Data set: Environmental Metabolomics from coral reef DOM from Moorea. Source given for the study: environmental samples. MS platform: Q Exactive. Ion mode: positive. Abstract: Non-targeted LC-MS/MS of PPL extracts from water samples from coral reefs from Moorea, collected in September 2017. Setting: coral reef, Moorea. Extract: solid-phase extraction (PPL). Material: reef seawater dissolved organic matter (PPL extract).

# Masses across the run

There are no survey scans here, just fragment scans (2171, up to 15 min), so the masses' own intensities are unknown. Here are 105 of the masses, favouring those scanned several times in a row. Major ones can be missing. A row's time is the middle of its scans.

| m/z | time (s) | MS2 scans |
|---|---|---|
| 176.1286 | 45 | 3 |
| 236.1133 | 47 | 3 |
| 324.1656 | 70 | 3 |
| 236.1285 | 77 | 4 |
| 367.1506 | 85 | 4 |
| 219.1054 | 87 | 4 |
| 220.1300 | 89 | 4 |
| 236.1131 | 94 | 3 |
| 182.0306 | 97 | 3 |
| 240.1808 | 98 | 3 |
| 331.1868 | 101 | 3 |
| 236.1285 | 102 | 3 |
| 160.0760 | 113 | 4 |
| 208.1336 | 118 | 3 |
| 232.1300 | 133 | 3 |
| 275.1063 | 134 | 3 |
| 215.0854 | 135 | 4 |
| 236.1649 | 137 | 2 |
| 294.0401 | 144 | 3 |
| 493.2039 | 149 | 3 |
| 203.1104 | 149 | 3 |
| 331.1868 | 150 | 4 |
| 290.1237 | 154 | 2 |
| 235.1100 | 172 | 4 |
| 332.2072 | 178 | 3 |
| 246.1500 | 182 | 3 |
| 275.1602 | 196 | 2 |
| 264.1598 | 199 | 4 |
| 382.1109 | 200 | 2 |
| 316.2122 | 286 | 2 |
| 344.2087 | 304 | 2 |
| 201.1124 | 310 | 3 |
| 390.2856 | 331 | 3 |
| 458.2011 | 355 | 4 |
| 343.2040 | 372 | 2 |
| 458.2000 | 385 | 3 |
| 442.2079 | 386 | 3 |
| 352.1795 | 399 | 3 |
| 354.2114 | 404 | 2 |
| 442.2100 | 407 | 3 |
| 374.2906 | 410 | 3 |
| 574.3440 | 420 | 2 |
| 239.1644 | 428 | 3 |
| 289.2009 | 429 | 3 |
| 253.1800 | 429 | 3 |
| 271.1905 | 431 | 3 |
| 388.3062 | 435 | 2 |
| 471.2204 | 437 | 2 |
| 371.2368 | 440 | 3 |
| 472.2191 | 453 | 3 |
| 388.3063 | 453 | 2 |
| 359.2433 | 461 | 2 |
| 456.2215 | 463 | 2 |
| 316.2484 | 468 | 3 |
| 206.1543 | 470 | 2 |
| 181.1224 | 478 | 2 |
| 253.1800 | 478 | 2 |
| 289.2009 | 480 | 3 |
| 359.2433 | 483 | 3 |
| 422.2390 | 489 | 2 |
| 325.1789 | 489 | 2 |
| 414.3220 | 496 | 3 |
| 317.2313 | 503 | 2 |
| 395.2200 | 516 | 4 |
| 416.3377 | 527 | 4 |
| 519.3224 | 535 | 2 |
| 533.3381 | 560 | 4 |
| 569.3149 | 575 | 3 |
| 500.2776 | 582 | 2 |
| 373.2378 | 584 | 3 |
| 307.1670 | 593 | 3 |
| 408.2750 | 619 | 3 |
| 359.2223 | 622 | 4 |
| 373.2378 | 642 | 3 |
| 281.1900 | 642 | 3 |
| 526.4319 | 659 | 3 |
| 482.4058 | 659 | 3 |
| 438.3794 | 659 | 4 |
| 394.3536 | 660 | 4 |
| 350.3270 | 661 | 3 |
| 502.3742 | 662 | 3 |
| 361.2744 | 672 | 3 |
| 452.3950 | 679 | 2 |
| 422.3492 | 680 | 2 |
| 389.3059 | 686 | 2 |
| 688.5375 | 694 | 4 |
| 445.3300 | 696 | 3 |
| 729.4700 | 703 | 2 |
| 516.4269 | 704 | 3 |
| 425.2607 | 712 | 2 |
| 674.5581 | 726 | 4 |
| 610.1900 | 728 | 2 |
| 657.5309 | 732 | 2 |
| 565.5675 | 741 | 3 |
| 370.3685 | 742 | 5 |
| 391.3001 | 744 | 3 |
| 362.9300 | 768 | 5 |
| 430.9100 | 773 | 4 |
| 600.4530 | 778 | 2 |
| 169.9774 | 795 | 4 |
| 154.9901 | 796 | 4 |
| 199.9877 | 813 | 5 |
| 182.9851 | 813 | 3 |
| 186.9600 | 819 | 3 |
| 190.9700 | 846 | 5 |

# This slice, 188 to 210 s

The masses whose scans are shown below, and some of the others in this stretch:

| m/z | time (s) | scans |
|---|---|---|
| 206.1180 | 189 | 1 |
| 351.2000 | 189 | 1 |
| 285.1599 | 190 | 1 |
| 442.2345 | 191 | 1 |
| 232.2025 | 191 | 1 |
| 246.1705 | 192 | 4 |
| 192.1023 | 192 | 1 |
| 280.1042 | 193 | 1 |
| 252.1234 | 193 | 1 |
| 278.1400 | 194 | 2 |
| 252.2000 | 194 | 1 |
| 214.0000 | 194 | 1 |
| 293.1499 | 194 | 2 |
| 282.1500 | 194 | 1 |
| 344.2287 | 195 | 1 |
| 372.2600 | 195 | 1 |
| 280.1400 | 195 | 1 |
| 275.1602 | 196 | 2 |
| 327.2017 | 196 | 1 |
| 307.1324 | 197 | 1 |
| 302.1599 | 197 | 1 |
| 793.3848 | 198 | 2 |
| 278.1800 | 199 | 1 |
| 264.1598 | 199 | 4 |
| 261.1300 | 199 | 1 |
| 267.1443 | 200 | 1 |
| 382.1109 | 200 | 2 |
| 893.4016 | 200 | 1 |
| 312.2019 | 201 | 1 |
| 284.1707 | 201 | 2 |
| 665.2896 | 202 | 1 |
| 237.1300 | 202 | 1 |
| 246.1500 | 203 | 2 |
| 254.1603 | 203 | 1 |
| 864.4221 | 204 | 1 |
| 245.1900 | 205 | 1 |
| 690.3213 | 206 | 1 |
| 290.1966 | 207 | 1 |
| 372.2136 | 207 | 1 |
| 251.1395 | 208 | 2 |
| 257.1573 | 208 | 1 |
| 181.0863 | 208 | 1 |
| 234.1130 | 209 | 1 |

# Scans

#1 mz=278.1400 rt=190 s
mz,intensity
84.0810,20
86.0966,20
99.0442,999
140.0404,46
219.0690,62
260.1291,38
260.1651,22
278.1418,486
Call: Ion formula probably C12H24NO4S+. Estimated probability 0.71.

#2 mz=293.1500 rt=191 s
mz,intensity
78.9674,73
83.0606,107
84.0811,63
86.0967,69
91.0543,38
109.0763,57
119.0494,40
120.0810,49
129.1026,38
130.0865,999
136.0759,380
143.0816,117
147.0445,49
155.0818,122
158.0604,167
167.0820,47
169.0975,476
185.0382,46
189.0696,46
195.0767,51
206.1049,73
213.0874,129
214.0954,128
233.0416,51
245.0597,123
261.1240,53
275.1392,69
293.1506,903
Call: C15H21N2O4+; most likely C15H20N2O4 as [M+H]+. No structure assigned. Estimated probability 0.84. Class: Carboxylic acids and derivatives.

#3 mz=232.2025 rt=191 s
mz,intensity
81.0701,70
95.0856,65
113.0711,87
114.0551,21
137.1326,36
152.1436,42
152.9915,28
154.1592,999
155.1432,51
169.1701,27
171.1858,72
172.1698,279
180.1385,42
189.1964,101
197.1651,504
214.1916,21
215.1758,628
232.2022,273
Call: C11H26N3O2+; most likely C11H25N3O2 as [M+H]+. No structure assigned. Estimated probability 0.77.

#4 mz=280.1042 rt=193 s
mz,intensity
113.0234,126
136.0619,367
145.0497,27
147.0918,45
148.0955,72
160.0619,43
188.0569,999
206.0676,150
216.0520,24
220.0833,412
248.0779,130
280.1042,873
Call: C11H14N5O4+; most likely C11H13N5O4 as [M+H]+. No structure assigned. Estimated probability 0.97.
Candidates for C11H13N5O4 [M+H]+, with the chance of each:
  COC(=O)CC(Nc1ncnc2nc[nH]c12)C(=O)OC (in silico), p=0.17
  not listed, p=0.83

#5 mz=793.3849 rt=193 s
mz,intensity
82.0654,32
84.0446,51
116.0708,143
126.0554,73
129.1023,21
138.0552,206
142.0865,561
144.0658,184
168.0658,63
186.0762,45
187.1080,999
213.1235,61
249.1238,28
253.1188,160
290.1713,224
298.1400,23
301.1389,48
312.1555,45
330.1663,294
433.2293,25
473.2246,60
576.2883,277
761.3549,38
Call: C33H57N6O16+; most likely C33H56N6O16 as [M+H]+. No structure assigned. Estimated probability 0.88. Class: Carboxylic acids and derivatives.
Candidates for C33H56N6O16 [M+H]+, with the chance of each:
  COC(=O)C(N)CCCC(NC(=O)CCC(NC(=O)C(C)NC(=O)C(C)OC1C(O)C(CO)OC(OC)C1NC(C)=O)C(=O)OC)C(=O)NC(C)C(=O)OC (in silico), p=0.11
  not listed, p=0.89

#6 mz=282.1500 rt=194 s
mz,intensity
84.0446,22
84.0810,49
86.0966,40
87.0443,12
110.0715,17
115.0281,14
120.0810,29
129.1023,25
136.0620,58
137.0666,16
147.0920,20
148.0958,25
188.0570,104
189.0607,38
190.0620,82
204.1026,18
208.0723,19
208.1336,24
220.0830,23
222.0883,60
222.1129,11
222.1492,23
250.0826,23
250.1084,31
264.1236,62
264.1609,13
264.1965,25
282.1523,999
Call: Precursor loses C6H6 to 204.1026. By mass alone: 136.0620 C5H6N5+, 129.1023 C6H13N2O+, 120.0810 C8H10N+, 86.0966 C5H12N+, 84.0810 C5H10N+. Commonly read as 136.0620 (protonated adenine), 120.0810 (phenylalanine immonium), 86.0966 (leucine or isoleucine immonium), though other structures fit. No formula scored well. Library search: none.

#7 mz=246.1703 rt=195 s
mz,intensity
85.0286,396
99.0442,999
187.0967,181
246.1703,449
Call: Ion formula C12H24NO4+; adduct and structure open. Estimated probability 1.00.

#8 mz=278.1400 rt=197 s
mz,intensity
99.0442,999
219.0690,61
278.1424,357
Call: Ion formula probably C12H24NO4S+. Estimated probability 0.71.

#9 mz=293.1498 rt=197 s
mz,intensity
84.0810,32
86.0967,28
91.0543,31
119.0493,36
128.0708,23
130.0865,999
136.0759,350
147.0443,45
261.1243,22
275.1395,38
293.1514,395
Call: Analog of tyrosyl-proline (NC(Cc1ccc(O)cc1)C(=O)N1CCCC1C(=O)O); mass difference +14.0157, +CH2. Ion C15H21N2O4+, neutral C15H20N2O4. Reads as one more CH2 (methylated form or homolog). The scaffold is a hypothesis.

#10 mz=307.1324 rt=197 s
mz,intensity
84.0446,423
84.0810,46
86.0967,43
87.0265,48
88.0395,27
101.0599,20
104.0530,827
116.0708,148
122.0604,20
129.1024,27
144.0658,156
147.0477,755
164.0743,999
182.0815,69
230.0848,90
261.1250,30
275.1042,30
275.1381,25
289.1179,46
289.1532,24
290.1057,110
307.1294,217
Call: C12H23N2O5S+; most likely C12H22N2O5S as [M+H]+. No structure assigned. Estimated probability 0.98. Class: Carboxylic acids and derivatives.
Candidates for C12H22N2O5S [M+H]+, with the chance of each:
  COC(=O)C(N)CCC(=O)NC(CCSC)C(=O)OC (in silico), p=0.21
  not listed, p=0.79

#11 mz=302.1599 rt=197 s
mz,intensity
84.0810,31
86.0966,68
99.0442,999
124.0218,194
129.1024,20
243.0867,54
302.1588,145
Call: Ion formula probably C14H24NO6+. A better scan would help confirm this. Estimated probability 0.76.

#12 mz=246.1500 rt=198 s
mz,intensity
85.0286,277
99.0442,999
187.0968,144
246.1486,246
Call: Ion formula probably C15H20NO2+. Estimated probability 0.88.

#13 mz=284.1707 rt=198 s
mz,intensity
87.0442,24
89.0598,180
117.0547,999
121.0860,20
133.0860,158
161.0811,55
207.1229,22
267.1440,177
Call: Precursor loses NH3 to 267.1440. [M+NH4]+ of C11H22O7; best candidate, uncertain: COC(=O)COCCOCCOCCOCCO. Estimated probability 0.69. Class: Carboxylic acids and derivatives.
Candidates for C11H22O7 [M+NH4]+, with the chance of each:
  COC(=O)COCCOCCOCCOCCO, p=0.69
  not listed, p=0.31

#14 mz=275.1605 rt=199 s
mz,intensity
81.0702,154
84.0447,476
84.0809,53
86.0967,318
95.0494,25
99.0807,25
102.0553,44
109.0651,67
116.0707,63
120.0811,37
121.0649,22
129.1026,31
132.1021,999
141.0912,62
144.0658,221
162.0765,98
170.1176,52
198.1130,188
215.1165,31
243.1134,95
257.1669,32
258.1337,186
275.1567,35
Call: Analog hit: gamma-Glutamylleucine | CC(C)CC(NC(=O)CCC(N)C(=O)O)C(=O)O | [M+H]+ | delta +14.0157 | +CH2. Ion C12H23N2O5+, neutral C12H22N2O5. Treat the relationship as a lead only.

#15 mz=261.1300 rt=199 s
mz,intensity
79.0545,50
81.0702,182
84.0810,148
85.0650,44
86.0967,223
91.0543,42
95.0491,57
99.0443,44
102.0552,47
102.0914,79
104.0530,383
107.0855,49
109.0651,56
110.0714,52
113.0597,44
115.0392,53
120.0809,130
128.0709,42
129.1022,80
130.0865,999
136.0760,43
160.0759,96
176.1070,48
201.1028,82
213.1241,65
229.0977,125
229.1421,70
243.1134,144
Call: By mass alone: 109.0651 C7H9O+, 95.0491 C6H7O+, 81.0702 C6H9+, 79.0545 C6H7+. No formula scored well. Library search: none.

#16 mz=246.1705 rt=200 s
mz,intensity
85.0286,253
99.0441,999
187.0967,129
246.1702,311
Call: Ion formula C12H24NO4+; adduct and structure open. Estimated probability 1.00. Class: Fatty Acyls.

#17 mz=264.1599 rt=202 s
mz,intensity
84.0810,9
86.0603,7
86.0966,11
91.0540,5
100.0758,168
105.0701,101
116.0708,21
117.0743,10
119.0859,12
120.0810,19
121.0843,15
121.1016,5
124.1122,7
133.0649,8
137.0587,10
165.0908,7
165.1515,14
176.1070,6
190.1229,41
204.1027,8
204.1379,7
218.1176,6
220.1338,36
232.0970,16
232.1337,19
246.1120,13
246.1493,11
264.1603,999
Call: Ion formula C15H22NO3+; adduct and structure open. Estimated probability 1.00.

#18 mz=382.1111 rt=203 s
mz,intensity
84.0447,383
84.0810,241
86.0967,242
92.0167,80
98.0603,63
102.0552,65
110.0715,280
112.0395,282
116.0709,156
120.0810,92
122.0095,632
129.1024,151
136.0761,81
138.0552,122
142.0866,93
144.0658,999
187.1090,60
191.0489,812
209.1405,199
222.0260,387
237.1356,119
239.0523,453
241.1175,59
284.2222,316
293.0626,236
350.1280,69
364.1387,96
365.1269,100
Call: C13H24N3O6S2+; most likely C13H23N3O6S2 as [M+H]+. No structure assigned. Estimated probability 0.93. Class: Carboxylic acids and derivatives.

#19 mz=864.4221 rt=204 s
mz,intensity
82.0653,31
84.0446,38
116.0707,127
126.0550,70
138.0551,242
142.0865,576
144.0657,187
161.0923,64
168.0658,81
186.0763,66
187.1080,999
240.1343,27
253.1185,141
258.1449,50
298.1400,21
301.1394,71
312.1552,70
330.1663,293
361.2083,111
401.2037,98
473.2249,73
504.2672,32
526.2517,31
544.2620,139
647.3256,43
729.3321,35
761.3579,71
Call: C36H62N7O17+; most likely C36H61N7O17 as [M+H]+. No structure assigned. Estimated probability 0.90. Class: Carboxylic acids and derivatives.

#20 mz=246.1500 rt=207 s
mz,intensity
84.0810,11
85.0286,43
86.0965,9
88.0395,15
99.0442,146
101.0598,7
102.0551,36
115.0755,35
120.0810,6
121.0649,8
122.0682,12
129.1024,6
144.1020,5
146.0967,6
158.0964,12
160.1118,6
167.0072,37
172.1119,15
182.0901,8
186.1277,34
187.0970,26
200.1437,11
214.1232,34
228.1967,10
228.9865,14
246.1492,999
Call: Precursor loses CH4O to 214.1232, C2H4O2 to 186.1277. Ion formula probably C15H20NO2+. A better scan would help confirm this. Estimated probability 0.84.

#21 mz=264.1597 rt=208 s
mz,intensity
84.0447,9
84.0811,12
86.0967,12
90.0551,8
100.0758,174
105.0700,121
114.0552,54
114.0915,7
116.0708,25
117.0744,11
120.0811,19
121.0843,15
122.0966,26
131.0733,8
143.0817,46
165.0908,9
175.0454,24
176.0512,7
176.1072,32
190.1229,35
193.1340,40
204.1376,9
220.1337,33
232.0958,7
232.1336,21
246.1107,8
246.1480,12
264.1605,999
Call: Ion formula C15H22NO3+; adduct and structure open. Estimated probability 1.00.

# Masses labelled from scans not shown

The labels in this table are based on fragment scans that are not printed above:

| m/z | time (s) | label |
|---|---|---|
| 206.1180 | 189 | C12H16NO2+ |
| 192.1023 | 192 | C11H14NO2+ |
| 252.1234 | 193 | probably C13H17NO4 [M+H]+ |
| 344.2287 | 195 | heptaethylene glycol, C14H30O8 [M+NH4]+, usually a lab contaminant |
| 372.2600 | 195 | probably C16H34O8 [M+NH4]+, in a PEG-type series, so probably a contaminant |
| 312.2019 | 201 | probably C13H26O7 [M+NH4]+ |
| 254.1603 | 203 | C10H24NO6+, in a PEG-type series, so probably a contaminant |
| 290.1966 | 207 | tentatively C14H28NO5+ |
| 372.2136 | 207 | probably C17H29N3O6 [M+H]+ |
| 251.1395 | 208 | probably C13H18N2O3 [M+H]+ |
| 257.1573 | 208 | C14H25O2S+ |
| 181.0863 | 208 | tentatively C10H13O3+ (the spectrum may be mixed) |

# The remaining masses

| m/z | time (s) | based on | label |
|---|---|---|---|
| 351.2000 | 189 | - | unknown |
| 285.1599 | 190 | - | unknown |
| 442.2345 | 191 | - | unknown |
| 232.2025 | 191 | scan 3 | probably C11H25N3O2 [M+H]+ |
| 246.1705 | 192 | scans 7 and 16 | C12H24NO4+ |
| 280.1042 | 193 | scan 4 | probably C11H13N5O4 [M+H]+ |
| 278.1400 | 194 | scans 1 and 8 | tentatively C12H24NO4S+ |
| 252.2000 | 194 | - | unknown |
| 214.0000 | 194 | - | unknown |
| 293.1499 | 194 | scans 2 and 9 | probably C15H20N2O4 [M+H]+ |
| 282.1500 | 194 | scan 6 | unknown |
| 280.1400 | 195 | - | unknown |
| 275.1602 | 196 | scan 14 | probably C12H22N2O5 [M+H]+ |
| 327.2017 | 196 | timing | probably [M+H]+ of the molecule that gives 344.2287 (heptaethylene glycol), usually a lab contaminant |
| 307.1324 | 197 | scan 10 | probably C12H22N2O5S [M+H]+ |
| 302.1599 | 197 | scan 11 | tentatively C14H24NO6+ |
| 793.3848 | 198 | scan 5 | probably C33H56N6O16 [M+H]+ |
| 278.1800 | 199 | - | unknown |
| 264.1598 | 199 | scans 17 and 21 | C15H22NO3+ |
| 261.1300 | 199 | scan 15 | unknown |
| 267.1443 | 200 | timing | probably [M+H]+ of the molecule that gives 284.1707 (tentatively COC(=O)COCCOCCOCCOCCO), usually a lab contaminant |
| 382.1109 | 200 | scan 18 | probably C13H23N3O6S2 [M+H]+ |
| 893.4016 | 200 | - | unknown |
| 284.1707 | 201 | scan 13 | tentatively COC(=O)COCCOCCOCCOCCO, C11H22O7 [M+NH4]+, usually a lab contaminant |
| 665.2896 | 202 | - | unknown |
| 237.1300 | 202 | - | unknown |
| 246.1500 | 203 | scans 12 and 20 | tentatively C15H20NO2+ |
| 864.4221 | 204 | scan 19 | probably C36H61N7O17 [M+H]+ |
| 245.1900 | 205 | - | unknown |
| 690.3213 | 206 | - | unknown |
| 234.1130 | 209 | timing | probably [M+H-NH3]+ of the molecule that gives 251.1395 (C13H18N2O3) |

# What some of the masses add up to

- At 195 s, 2 masses probably come from one molecule, heptaethylene glycol (C14H30O8), usually a lab contaminant: 344.2287 [M+NH4]+ and 327.2017 [M+H]+.
- At 201 s, 2 masses probably come from one molecule, tentatively COC(=O)COCCOCCOCCOCCO (C11H22O7), usually a lab contaminant: 284.1707 [M+NH4]+ and 267.1443 [M+H]+.
- At 208 s, 2 masses probably come from one molecule, C13H18N2O3: 251.1395 [M+H]+ and 234.1130 [M+H-NH3]+.